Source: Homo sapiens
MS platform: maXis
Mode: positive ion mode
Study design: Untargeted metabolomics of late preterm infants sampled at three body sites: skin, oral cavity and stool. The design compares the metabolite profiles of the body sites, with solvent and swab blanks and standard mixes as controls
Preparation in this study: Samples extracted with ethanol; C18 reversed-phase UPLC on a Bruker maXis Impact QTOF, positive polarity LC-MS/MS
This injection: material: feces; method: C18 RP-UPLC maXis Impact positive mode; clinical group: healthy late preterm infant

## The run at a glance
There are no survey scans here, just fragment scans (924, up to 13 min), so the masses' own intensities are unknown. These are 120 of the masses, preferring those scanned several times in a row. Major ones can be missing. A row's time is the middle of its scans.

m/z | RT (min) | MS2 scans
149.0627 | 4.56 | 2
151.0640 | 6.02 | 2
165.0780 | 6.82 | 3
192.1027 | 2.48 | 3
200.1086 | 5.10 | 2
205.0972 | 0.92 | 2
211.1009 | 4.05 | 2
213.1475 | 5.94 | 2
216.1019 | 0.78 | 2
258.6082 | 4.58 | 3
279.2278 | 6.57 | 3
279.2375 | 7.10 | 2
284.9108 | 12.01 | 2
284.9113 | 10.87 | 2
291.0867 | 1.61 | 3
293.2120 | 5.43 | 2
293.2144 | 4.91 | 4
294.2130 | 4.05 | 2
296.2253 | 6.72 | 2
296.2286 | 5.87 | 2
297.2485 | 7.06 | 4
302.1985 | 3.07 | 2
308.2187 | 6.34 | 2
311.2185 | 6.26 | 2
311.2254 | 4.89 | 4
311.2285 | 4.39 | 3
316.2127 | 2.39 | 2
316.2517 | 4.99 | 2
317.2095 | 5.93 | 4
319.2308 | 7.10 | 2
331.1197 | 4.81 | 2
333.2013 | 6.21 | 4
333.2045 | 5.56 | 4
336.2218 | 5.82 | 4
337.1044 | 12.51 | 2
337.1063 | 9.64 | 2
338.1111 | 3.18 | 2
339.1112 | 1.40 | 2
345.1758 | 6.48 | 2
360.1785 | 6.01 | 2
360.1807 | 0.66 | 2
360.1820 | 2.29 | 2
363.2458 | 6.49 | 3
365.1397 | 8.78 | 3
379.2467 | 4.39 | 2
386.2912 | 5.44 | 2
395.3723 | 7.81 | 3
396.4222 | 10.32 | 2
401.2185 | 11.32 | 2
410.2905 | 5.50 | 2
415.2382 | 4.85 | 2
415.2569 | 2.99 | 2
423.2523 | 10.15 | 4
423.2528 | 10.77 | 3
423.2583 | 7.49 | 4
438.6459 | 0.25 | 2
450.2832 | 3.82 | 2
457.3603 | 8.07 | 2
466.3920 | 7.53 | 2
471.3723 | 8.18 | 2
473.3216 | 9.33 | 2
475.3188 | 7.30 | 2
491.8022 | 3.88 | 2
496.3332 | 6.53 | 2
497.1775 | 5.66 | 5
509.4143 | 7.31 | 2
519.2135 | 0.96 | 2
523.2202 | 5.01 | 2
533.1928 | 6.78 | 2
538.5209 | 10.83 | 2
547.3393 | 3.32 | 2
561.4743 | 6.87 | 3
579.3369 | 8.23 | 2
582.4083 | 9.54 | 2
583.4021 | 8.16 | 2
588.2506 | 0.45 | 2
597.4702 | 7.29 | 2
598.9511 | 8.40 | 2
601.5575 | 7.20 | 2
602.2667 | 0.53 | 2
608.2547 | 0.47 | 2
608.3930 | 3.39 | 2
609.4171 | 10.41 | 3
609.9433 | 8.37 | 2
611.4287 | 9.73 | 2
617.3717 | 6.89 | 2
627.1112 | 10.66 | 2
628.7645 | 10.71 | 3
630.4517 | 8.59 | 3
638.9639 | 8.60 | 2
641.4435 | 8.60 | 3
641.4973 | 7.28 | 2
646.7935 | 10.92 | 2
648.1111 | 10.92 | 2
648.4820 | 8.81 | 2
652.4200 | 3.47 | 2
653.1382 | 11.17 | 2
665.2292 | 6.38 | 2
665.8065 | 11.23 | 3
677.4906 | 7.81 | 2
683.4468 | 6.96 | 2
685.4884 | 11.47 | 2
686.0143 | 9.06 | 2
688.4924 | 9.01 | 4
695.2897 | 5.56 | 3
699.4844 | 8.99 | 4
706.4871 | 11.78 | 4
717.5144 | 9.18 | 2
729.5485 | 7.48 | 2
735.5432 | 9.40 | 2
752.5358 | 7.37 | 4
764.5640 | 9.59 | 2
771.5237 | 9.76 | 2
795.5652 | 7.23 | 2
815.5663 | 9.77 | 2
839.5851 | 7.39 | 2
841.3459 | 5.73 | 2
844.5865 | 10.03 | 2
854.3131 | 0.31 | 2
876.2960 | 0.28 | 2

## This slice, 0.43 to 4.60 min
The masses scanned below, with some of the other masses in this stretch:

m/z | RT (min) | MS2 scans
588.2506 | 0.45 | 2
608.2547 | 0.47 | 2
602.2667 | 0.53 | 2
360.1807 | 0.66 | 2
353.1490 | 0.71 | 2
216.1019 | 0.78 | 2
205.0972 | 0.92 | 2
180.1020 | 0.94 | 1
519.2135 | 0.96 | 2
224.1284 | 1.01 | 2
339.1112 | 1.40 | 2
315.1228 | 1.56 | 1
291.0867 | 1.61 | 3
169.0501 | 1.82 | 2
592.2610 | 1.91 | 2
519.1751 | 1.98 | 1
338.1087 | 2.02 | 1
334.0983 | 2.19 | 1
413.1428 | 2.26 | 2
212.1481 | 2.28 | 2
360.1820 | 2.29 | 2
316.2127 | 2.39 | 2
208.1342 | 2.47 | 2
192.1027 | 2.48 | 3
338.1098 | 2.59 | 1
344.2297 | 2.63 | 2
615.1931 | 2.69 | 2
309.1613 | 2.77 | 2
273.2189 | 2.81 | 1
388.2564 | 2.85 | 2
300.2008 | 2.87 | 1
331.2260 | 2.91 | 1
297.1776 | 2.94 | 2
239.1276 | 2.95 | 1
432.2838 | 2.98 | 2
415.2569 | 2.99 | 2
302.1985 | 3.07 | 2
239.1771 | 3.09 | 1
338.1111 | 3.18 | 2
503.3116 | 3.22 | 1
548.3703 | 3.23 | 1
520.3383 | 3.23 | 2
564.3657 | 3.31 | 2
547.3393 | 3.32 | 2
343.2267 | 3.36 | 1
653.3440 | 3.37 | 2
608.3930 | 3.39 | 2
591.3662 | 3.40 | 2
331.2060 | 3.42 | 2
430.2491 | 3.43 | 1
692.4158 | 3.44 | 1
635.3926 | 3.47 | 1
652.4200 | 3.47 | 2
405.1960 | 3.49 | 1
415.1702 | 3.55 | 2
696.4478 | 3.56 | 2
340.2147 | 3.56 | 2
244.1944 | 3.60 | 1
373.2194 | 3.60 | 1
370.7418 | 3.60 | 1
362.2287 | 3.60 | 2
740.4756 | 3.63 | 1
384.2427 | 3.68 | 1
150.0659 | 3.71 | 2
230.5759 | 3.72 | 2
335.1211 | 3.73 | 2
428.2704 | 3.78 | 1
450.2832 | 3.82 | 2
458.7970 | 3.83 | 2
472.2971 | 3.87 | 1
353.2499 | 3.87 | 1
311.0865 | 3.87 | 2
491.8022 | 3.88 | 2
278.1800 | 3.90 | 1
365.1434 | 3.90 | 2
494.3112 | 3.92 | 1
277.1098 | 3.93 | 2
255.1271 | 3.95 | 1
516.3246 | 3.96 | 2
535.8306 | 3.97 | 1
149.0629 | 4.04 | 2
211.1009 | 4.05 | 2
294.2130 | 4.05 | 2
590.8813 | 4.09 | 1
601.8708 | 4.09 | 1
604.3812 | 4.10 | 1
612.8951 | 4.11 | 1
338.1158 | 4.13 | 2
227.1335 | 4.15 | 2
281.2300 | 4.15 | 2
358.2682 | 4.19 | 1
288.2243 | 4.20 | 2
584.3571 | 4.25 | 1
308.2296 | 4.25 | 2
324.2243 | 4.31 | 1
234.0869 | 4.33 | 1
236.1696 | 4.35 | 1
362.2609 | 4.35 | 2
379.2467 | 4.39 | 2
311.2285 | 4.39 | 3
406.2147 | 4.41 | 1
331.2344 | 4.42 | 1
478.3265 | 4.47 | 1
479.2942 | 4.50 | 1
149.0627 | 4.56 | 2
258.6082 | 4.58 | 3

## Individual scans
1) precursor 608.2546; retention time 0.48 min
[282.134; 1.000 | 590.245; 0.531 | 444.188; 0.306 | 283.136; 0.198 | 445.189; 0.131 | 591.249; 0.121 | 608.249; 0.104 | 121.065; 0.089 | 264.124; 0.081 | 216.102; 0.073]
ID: C26H42NO15+; most likely C26H41NO15 as [M+H]+. No structure assigned. Estimated probability 0.97.
Peaks:
- 121.065 C8H9O+
- 216.102 C13H14NO2+
- 264.124 C14H18NO4+
- 282.134 C14H20NO5+
- 444.188 C20H30NO10+
- 590.245 C26H40NO14+ (loss of H2O)
- 608.249 C26H42NO15+ (precursor)

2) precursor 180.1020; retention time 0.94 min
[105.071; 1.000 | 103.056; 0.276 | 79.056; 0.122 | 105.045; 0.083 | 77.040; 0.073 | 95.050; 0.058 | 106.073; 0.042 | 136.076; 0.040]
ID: Ion formula C10H14NO2+; adduct and structure open. Estimated probability 1.00.
Peaks:
- 77.040 C6H5+
- 79.056 C6H7+
- 95.050 C6H7O+ (loss of C4H7NO)
- 103.056 C8H7+ (loss of C2H7NO2)
- 105.071 C8H9+ (loss of C2H5NO2)
- 136.076 C8H10NO+ (loss of C2H4O)

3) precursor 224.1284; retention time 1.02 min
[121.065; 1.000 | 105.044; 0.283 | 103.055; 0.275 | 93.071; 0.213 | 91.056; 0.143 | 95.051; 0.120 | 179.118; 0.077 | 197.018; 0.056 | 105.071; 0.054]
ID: Ion formula C12H18NO3+; adduct and structure open. Estimated probability 1.00.
Peaks:
- 91.056 C7H7+
- 93.071 C7H9+
- 95.051 C6H7O+
- 103.055 C8H7+
- 105.071 C8H9+
- 121.065 C8H9O+

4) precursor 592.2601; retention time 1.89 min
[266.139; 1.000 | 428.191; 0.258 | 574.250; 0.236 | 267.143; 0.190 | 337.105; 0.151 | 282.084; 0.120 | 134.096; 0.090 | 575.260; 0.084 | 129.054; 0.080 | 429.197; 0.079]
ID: C26H42NO14+; most likely C26H41NO14 as [M+H]+. No structure assigned. Estimated probability 0.96. Likely class: Organooxygen compounds.
Peaks:
- 129.054 C6H9O3+
- 134.096 C9H12N+
- 266.139 C14H20NO4+
- 282.084 C9H16NO9+
- 428.191 C20H30NO9+
- 574.250 C26H40NO13+ (loss of H2O)

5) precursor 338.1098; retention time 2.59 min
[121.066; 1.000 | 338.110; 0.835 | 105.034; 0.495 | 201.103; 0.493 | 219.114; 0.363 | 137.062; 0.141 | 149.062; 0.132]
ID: Tentatively Diethylene glycol dibenzoate, O=C(OCCOCCOC(=O)c1ccccc1)c1ccccc1 (C18H18O5, [M+Na]+). What was isolated is the M+1 isotope of that ion. Estimated probability 0.52.

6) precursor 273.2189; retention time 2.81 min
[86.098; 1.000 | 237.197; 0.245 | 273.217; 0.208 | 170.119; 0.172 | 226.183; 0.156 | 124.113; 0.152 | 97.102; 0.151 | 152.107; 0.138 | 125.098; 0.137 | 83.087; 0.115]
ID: C14H29N2O3+; most likely C14H28N2O3 as [M+H]+. No structure assigned. Estimated probability 0.94. Likely class: Fatty Acyls.
Peaks:
- 83.087 C6H11+
- 86.098 C5H12N+
- 97.102 C7H13+
- 124.113 C8H14N+
- 125.098 C8H13O+
- 170.119 C9H16NO2+
- 226.183 C13H24NO2+ (loss of CH5NO)
- 237.197 C14H25N2O+ (loss of 2 H2O)
- 273.217 C14H29N2O3+ (precursor)
Chance of each structure for C14H28N2O3 [M+H]+:
- NCCCCCNC(=O)CCCCCCCC(=O)O (in silico): 0.20
- something else: 0.80

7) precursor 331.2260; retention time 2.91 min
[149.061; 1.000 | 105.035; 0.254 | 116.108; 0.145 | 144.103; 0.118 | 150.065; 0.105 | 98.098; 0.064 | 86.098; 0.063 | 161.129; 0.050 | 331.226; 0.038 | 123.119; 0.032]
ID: Formula candidates: C16H31N2O5+, score 0.26. Small ions: 98.098 C6H12N+, 86.098 C5H12N+.

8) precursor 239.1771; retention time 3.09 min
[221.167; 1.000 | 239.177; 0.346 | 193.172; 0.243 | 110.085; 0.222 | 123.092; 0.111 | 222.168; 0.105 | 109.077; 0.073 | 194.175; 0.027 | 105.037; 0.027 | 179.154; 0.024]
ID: C13H23N2O2+; most likely C13H22N2O2 as [M+H]+. No structure assigned. Estimated probability 0.96.
Peaks:
- 109.077 C6H9N2+
- 123.092 C7H11N2+
- 193.172 C12H21N2+ (loss of CH2O2)
- 221.167 C13H21N2O+ (loss of H2O)
- 239.177 C13H23N2O2+ (precursor)

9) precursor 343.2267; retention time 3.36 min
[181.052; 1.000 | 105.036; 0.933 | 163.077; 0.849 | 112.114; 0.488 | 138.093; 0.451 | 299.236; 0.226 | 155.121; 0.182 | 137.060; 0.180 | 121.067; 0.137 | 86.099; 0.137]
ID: Mass differences fit CO2 to 299.236. Small ions: 138.093 C8H12NO+.

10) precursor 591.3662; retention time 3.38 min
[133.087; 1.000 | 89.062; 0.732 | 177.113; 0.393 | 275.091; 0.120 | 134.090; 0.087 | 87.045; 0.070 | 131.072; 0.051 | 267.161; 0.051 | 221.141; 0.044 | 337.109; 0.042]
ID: Tentatively HO-PEG13-OH, OCCOCCOCCOCCOCCOCCOCCOCCOCCOCCOCCOCCOCCO (C26H54O14, [M+H]+). Estimated probability 0.66. Likely class: Organooxygen compounds. This scan alone may not settle the call.
Peaks:
- 87.045 C4H7O2+
- 89.062 C4H9O2+
- 131.072 C6H11O3+
- 133.087 C6H13O3+
- 177.113 C8H17O4+
- 221.141 C10H21O5+
- 267.161 C15H23O4+
- 275.091 C15H15O5+
Chance of each structure for C26H54O14 [M+H]+:
- HO-PEG13-OH, OCCOCCOCCOCCOCCOCCOCCOCCOCCOCCOCCOCCOCCO: 0.66
- something else: 0.34

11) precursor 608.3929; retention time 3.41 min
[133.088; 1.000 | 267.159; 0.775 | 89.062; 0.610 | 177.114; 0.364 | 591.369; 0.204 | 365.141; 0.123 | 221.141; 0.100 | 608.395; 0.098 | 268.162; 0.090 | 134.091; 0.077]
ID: Appears at about the same time as scan 10, and together they fit one molecule, C26H54O14, as [M+H]+ there and [M+NH4]+ here. Tentatively HO-PEG13-OH, OCCOCCOCCOCCOCCOCCOCCOCCOCCOCCOCCOCCOCCO (C26H54O14, [M+NH4]+). Estimated probability 0.62. Likely class: Organooxygen compounds.
Peaks:
- 89.062 C4H9O2+
- 133.088 C6H13O3+
- 177.114 C8H17O4+
- 221.141 C10H21O5+
- 267.159 C15H23O4+
Chance of each structure for C26H54O14 [M+NH4]+:
- HO-PEG13-OH, OCCOCCOCCOCCOCCOCCOCCOCCOCCOCCOCCOCCOCCO: 0.62
- something else: 0.38

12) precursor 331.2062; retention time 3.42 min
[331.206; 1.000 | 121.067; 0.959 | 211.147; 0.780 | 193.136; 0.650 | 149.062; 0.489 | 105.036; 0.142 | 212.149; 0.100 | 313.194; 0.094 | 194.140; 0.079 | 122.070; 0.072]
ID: C19H27N2O3+; most likely C19H26N2O3 as [M+H]+. No structure assigned. This scan alone may not settle the call. Estimated probability 0.75.
Peaks:
- 121.067 C8H9O+
- 149.062 C9H9O2+
- 193.136 C11H17N2O+
- 313.194 C19H25N2O2+ (loss of H2O)
- 331.206 C19H27N2O3+ (precursor)

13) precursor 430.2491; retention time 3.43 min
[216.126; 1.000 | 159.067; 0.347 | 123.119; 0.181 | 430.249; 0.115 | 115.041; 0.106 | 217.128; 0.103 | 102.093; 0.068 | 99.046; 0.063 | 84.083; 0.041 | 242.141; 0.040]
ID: Likely COC(=O)CCC(=O)OCCN1C(C)(C)CC(OC(=O)CCC(=O)OC)CC1(C)C (C21H35NO8, [M+H]+). Estimated probability 0.78. Likely class: Carboxylic acids and derivatives.
Peaks:
- 102.093 C5H12NO+
- 123.119 C9H15+
- 159.067 C7H11O4+ from *CCOC(=O)CCC(=O)OC
- 216.126 C10H18NO4+
- 242.141 C12H20NO4+
- 430.249 C21H36NO8+ (precursor)
Chance of each structure for C21H35NO8 [M+H]+:
- COC(=O)CCC(=O)OCCN1C(C)(C)CC(OC(=O)CCC(=O)OC)CC1(C)C: 0.78
- something else: 0.22

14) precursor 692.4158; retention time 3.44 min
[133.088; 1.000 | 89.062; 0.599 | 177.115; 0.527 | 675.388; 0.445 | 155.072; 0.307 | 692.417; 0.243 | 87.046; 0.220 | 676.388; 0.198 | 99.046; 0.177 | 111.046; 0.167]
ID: Ion formula C30H62NO16+; adduct and structure open. Estimated probability 0.95.
Peaks:
- 99.046 C5H7O2+
- 111.046 C6H7O2+
- 133.088 C6H13O3+
- 155.072 C8H11O3+
- 675.388 C30H59O16+ (loss of NH3)

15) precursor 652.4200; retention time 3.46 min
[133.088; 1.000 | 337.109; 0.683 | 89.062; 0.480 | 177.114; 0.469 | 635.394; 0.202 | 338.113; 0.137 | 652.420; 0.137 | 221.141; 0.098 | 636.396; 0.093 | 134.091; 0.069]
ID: Ion formula C28H62NO15+; adduct and structure open.

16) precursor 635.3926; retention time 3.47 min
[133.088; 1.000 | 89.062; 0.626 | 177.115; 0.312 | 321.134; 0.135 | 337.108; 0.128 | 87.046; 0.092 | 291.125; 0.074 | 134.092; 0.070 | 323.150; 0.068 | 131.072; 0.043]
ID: Likely HO-PEG14-OH, OCCOCCOCCOCCOCCOCCOCCOCCOCCOCCOCCOCCOCCOCCO (C28H58O15, [M+H]+). Estimated probability 0.80. Likely class: Organooxygen compounds.
Peaks:
- 87.046 C4H7O2+
- 131.072 C6H11O3+
- 133.088 C6H13O3+ from *CCOCCOCCO
- 291.125 C16H19O5+
- 321.134 C17H21O6+
- 323.150 C17H23O6+
Chance of each structure for C28H58O15 [M+H]+:
- HO-PEG14-OH, OCCOCCOCCOCCOCCOCCOCCOCCOCCOCCOCCOCCOCCOCCO: 0.80
- something else: 0.20

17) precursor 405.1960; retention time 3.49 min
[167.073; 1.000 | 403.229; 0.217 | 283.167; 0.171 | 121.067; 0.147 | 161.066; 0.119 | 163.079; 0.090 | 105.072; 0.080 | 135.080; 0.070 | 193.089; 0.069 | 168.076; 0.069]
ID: Best ion formula, uncertain: C22H29O7+. This scan alone may not settle the call. Much of the strong signal is not assigned to this ion.

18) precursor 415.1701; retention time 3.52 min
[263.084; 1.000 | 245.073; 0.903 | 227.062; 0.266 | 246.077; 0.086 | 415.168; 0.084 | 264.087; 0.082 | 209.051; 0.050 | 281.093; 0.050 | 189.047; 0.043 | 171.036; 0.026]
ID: Formula candidates: C22H27N2O4S+, score 0.33.

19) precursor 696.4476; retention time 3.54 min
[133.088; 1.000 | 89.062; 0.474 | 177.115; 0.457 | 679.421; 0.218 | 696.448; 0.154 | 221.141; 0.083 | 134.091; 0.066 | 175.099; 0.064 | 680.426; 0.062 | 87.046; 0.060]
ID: Mass differences fit NH3 to 679.421. Small ions: 87.046 C4H7O2+.

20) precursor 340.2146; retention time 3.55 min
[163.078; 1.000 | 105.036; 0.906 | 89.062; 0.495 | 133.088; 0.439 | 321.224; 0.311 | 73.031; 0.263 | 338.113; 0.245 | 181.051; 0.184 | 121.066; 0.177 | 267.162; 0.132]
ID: Small ions: 89.062 C4H9O2+. Possible markers: 89.062 (polyethylene glycol unit).

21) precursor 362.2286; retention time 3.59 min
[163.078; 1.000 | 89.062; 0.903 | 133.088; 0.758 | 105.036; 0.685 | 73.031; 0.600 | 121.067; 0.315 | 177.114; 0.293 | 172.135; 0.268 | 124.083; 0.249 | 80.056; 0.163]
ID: Unassigned.

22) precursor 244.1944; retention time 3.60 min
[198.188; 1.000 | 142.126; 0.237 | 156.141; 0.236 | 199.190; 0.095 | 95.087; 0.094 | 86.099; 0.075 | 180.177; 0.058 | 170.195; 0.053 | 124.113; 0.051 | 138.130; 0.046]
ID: Mass differences fit CH2O2 to 198.188. Small ions: 124.113 C8H14N+, 95.087 C7H11+.

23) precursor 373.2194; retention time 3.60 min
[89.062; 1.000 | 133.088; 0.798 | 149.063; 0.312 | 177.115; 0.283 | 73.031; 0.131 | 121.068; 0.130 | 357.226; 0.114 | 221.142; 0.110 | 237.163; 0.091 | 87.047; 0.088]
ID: Best ion formula, uncertain: C19H33O7+. This scan alone may not settle the call. Much of the strong signal is not assigned to this ion.

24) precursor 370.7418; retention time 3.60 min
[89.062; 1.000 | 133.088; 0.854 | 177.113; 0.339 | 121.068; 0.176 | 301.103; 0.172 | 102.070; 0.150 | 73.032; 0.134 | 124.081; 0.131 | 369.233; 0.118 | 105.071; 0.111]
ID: Small ions: 89.062 C4H9O2+. Possible markers: 89.062 (polyethylene glycol unit).

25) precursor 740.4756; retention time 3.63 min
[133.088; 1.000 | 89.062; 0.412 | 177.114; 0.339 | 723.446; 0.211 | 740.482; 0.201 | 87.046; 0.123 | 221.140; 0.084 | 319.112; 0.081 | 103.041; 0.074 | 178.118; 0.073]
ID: Tentatively HO-PEG16-OH, OCCOCCOCCOCCOCCOCCOCCOCCOCCOCCOCCOCCOCCOCCOCCOCCO (C32H66O17, [M+NH4]+). Estimated probability 0.66. Likely class: Organooxygen compounds.
Peaks:
- 87.046 C4H7O2+
- 133.088 C6H13O3+
- 177.114 C8H17O4+
- 221.140 C10H21O5+
- 723.446 C32H67O17+ (loss of NH3)
Chance of each structure for C32H66O17 [M+NH4]+:
- HO-PEG16-OH, OCCOCCOCCOCCOCCOCCOCCOCCOCCOCCOCCOCCOCCOCCOCCOCCO: 0.66
- something else: 0.34

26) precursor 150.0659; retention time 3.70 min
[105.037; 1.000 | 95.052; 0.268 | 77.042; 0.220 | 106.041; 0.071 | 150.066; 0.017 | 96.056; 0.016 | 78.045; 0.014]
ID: C7H8N3O+; most likely C7H7N3O as [M+H]+. No structure assigned. Much of the strong signal is not assigned to this ion.

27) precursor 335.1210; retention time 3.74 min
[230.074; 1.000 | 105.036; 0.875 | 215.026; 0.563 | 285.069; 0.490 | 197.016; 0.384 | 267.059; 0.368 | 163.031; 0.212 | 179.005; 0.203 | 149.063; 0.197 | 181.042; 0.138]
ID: Formula candidates: C17H17F2N2O3+, score 0.08. Mass differences fit C5H8 to 267.059.

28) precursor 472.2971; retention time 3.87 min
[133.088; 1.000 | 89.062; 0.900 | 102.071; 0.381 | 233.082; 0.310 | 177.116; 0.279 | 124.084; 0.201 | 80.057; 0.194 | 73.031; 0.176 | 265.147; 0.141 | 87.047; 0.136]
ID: Best ion formula, uncertain: C24H42NO8+. This scan alone may not settle the call.

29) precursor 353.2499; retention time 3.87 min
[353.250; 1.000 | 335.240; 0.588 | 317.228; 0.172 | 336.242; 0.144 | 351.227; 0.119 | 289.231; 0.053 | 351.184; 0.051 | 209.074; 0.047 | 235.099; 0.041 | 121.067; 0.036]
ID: Best ion formula, uncertain: C24H33O2+. The call may need more than this one scan. Estimated probability 0.68.
Peaks:
- 317.228 C24H29+ (loss of 2 H2O)
- 335.240 C24H31O+ (loss of H2O)
- 353.250 C24H33O2+ (precursor)
Chance of each structure for C24H36O4 [M+H-2H2O]+:
- CC(CCC(=O)O)C1CCC2C3C(O)C=C4CC(O)C=CC4(C)C3CCC12C (in silico): 0.09
- 1alpha-Hydroxy-25,26,27-trinorvitamin D3 24-carboxylic acid, C=C1C(=CC=C2CCCC3(C)C2CCC3C(C)CCC(=O)O)CC(O)CC1O: 0.04
- something else: 0.87

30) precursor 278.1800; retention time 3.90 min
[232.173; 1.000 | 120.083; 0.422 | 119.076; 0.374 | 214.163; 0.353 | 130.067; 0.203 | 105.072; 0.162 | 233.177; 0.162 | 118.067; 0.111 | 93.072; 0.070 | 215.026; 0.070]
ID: Formula candidates: C13H28NO3S+, score 0.73. Top candidate: [M+H]+ of C13H27NO3S. Under C13H28NO3S+: fragment formulas: 232.173 C12H26NOS+, 214.163 C12H24NS+, 130.067 C6H12NS+, 120.083 C5H14NS+, 118.067 C8H8N+. Mass differences fit CH2O2 to 232.173, CH2O2 + H2O to 214.163.

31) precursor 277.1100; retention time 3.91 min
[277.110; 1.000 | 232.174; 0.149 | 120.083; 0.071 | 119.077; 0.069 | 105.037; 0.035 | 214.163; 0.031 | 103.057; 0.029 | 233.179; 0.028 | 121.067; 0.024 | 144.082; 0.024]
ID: Best ion formula, uncertain: C15H17O5+. This scan alone may not settle the call.

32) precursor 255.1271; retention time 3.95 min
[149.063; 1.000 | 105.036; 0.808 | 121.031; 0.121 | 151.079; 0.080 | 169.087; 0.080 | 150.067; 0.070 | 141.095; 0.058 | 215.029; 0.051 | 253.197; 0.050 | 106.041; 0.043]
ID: Formula candidates: C10H23O5S+, score 0.09.

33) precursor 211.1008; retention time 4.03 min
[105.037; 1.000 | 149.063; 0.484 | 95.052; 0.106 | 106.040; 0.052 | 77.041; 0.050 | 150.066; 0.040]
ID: Formula candidates: C8H19O4S+, score 0.13.

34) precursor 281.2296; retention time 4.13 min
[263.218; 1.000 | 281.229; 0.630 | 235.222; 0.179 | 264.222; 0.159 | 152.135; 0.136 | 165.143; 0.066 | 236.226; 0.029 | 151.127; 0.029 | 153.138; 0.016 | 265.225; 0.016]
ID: Mass differences fit H2O to 263.218, CH2O2 to 235.222.

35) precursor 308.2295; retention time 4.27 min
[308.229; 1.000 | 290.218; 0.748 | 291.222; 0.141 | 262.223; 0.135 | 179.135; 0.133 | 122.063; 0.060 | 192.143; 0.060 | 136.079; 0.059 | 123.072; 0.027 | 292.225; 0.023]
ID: Mass differences fit H2O to 290.218, CH2O2 to 262.223.

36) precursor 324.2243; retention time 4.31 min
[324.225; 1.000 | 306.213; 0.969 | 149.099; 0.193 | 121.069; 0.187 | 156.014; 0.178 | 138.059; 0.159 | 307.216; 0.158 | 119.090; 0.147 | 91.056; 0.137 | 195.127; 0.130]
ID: Mass differences fit H2O to 306.213.

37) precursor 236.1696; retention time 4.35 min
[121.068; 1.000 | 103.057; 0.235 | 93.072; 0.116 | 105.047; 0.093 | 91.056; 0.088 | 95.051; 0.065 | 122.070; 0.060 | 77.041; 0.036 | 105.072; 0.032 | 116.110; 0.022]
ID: Formula candidates: C11H26NO2S+, score 0.23.

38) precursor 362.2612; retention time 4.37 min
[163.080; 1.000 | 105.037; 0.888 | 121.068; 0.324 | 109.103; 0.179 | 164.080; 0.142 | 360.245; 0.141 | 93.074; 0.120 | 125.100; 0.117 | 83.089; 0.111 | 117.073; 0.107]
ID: Small ions: 109.103 C8H13+.

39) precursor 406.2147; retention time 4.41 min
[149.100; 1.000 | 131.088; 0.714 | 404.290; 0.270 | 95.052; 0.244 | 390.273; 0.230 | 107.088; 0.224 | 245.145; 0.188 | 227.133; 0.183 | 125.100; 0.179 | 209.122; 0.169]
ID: Unassigned.

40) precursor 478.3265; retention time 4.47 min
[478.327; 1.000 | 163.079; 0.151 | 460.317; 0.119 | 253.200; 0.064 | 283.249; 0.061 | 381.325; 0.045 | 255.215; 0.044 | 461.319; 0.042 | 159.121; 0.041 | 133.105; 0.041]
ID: Mass differences fit H2O to 460.317.

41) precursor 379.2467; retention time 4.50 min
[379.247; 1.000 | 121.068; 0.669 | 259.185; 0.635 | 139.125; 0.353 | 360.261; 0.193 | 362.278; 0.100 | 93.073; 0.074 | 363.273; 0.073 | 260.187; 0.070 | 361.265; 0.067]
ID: Small ions: 139.125 C8H15N2+.

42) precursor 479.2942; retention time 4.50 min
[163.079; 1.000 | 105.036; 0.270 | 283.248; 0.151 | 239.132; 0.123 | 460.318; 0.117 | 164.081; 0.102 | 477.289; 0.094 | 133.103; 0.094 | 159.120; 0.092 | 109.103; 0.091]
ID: Formula candidates: C26H43N2O4S+, score 0.10.

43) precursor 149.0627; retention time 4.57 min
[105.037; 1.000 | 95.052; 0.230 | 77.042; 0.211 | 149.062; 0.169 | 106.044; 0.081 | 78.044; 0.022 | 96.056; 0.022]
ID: Formula candidates: C6H13O2S+, score 0.54. Under C6H13O2S+: assigned product ions: 105.037 C4H9OS+, 77.042 C3H9S+.

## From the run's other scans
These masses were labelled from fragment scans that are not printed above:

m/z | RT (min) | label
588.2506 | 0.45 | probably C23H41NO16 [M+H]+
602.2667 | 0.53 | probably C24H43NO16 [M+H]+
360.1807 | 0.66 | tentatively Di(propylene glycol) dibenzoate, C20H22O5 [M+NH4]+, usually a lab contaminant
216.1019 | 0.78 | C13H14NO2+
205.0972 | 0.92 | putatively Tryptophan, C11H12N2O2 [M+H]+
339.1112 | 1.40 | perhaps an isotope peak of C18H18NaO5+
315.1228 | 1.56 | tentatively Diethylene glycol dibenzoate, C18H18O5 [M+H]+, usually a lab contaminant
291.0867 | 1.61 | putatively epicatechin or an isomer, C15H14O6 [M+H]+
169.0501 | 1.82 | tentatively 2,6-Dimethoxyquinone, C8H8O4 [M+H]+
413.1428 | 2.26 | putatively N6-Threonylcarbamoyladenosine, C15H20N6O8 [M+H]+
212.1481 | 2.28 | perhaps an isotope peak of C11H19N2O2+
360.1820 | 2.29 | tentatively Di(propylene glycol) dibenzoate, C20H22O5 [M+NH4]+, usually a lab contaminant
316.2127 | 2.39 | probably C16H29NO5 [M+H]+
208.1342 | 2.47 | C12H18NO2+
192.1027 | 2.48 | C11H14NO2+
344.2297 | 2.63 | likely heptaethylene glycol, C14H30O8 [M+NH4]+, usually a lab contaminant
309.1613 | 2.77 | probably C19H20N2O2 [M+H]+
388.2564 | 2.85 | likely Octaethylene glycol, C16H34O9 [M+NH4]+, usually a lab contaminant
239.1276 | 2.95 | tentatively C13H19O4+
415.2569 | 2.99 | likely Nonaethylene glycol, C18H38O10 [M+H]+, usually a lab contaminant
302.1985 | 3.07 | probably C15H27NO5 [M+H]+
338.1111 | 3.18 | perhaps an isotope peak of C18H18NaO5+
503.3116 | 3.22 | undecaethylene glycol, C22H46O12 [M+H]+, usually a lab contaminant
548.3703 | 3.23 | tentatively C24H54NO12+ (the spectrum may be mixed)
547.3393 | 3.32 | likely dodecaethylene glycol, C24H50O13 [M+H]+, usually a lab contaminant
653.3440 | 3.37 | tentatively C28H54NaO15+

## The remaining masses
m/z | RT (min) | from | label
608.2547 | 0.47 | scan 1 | probably C26H41NO15 [M+H]+
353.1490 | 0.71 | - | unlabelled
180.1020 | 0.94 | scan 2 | C10H14NO2+
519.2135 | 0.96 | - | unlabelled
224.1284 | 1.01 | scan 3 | C12H18NO3+
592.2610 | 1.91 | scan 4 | probably C26H41NO14 [M+H]+
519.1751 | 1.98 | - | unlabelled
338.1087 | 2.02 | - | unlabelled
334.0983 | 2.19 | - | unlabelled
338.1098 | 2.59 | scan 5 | perhaps an isotope peak of C18H18NaO5+
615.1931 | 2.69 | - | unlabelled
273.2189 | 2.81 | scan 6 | probably C14H28N2O3 [M+H]+
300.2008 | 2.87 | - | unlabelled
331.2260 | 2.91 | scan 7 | unlabelled
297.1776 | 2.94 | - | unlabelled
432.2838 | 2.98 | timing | probably [M+NH4]+ of the molecule that gives 415.2569 (likely Nonaethylene glycol), usually a lab contaminant
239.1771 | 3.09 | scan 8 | probably C13H22N2O2 [M+H]+
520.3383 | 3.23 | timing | probably [M+NH4]+ of the molecule that gives 503.3116 (undecaethylene glycol), usually a lab contaminant
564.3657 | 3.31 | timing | probably [M+NH4]+ of the molecule that gives 547.3393 (likely dodecaethylene glycol), usually a lab contaminant
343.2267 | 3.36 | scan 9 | unlabelled
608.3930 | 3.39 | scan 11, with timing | probably [M+NH4]+ of the molecule that gives 591.3662 (tentatively HO-PEG13-OH), usually a lab contaminant
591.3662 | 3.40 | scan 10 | tentatively HO-PEG13-OH, C26H54O14 [M+H]+, usually a lab contaminant
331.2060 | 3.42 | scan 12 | probably C19H26N2O3 [M+H]+
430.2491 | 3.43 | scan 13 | likely COC(=O)CCC(=O)OCCN1C(C)(C)CC(OC(=O)CCC(=O)OC)CC1(C)C, C21H35NO8 [M+H]+, usually a lab contaminant
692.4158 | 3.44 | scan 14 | C30H62NO16+
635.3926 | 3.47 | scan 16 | likely HO-PEG14-OH, C28H58O15 [M+H]+, usually a lab contaminant
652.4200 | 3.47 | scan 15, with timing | probably [M+NH4]+ of the molecule that gives 635.3926 (likely HO-PEG14-OH), usually a lab contaminant
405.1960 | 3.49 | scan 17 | tentatively C22H29O7+ (the spectrum may be mixed)
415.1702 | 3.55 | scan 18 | unlabelled
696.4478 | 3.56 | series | probably an ethoxylated polymer, in a series with steps of C2H4O
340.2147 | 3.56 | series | probably an ethoxylated polymer, in a series with steps of C2H4O
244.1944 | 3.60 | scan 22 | unlabelled
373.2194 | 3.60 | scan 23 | tentatively C19H33O7+ (the spectrum may be mixed)
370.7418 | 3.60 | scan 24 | unlabelled
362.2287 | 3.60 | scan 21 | unlabelled
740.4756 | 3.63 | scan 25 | tentatively HO-PEG16-OH, C32H66O17 [M+NH4]+, usually a lab contaminant
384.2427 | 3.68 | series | probably an ethoxylated polymer, in a series with steps of C2H4O
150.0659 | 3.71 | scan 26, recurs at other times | probably C7H7N3O [M+H]+ (the spectrum may be mixed) (perhaps background, or a peak's tail)
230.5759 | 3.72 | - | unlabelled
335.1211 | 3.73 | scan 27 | unlabelled
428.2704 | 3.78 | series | probably an ethoxylated polymer, in a series with steps of C2H4O
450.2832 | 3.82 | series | probably an ethoxylated polymer, in a series with steps of C2H4O
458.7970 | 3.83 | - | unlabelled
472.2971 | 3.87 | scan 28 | tentatively C24H42NO8+, in a PEG-type series, so probably a contaminant
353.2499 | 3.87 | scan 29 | tentatively C24H33O2+
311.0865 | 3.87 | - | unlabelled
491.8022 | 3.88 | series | probably an ethoxylated polymer, in a series with steps of C2H4O
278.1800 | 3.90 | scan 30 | unlabelled
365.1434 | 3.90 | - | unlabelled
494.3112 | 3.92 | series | probably an ethoxylated polymer, in a series with steps of C2H4O
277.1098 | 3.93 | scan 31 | tentatively C15H17O5+
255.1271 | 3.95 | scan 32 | unlabelled
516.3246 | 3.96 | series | probably an ethoxylated polymer, in a series with steps of C2H4O
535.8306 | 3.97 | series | probably an ethoxylated polymer, in a series with steps of C2H4O
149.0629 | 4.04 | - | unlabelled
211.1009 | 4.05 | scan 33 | unlabelled
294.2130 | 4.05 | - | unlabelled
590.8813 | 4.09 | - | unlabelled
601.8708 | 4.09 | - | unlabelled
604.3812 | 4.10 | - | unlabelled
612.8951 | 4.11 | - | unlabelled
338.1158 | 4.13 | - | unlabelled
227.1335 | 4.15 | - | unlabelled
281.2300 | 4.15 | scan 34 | unlabelled
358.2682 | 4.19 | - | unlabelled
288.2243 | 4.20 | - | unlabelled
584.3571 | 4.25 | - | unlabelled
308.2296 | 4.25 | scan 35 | unlabelled
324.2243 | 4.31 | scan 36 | unlabelled
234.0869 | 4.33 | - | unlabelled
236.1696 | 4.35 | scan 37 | unlabelled
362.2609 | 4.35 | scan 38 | unlabelled
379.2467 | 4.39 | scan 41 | unlabelled
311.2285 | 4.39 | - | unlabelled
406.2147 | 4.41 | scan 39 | unlabelled
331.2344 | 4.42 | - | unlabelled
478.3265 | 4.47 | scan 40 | unlabelled
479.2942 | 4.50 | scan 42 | unlabelled
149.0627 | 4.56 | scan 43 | unlabelled
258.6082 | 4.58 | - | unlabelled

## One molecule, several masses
- At 2.99 min, 2 masses probably come from one molecule, likely Nonaethylene glycol (C18H38O10), usually a lab contaminant: 415.2569 [M+H]+ and 432.2838 [M+NH4]+.
- At 3.22 min, 2 masses probably come from one molecule, undecaethylene glycol (C22H46O12), usually a lab contaminant: 503.3116 [M+H]+ and 520.3383 [M+NH4]+.
- At 3.32 min, 2 masses probably come from one molecule, likely dodecaethylene glycol (C24H50O13), usually a lab contaminant: 547.3393 [M+H]+ and 564.3657 [M+NH4]+.
- At 3.40 min, 2 masses probably come from one molecule, tentatively HO-PEG13-OH (C26H54O14), usually a lab contaminant: 591.3662 [M+H]+ and 608.3930 [M+NH4]+.
- At 3.47 min, 2 masses probably come from one molecule, likely HO-PEG14-OH (C28H58O15), usually a lab contaminant: 635.3926 [M+H]+ and 652.4200 [M+NH4]+.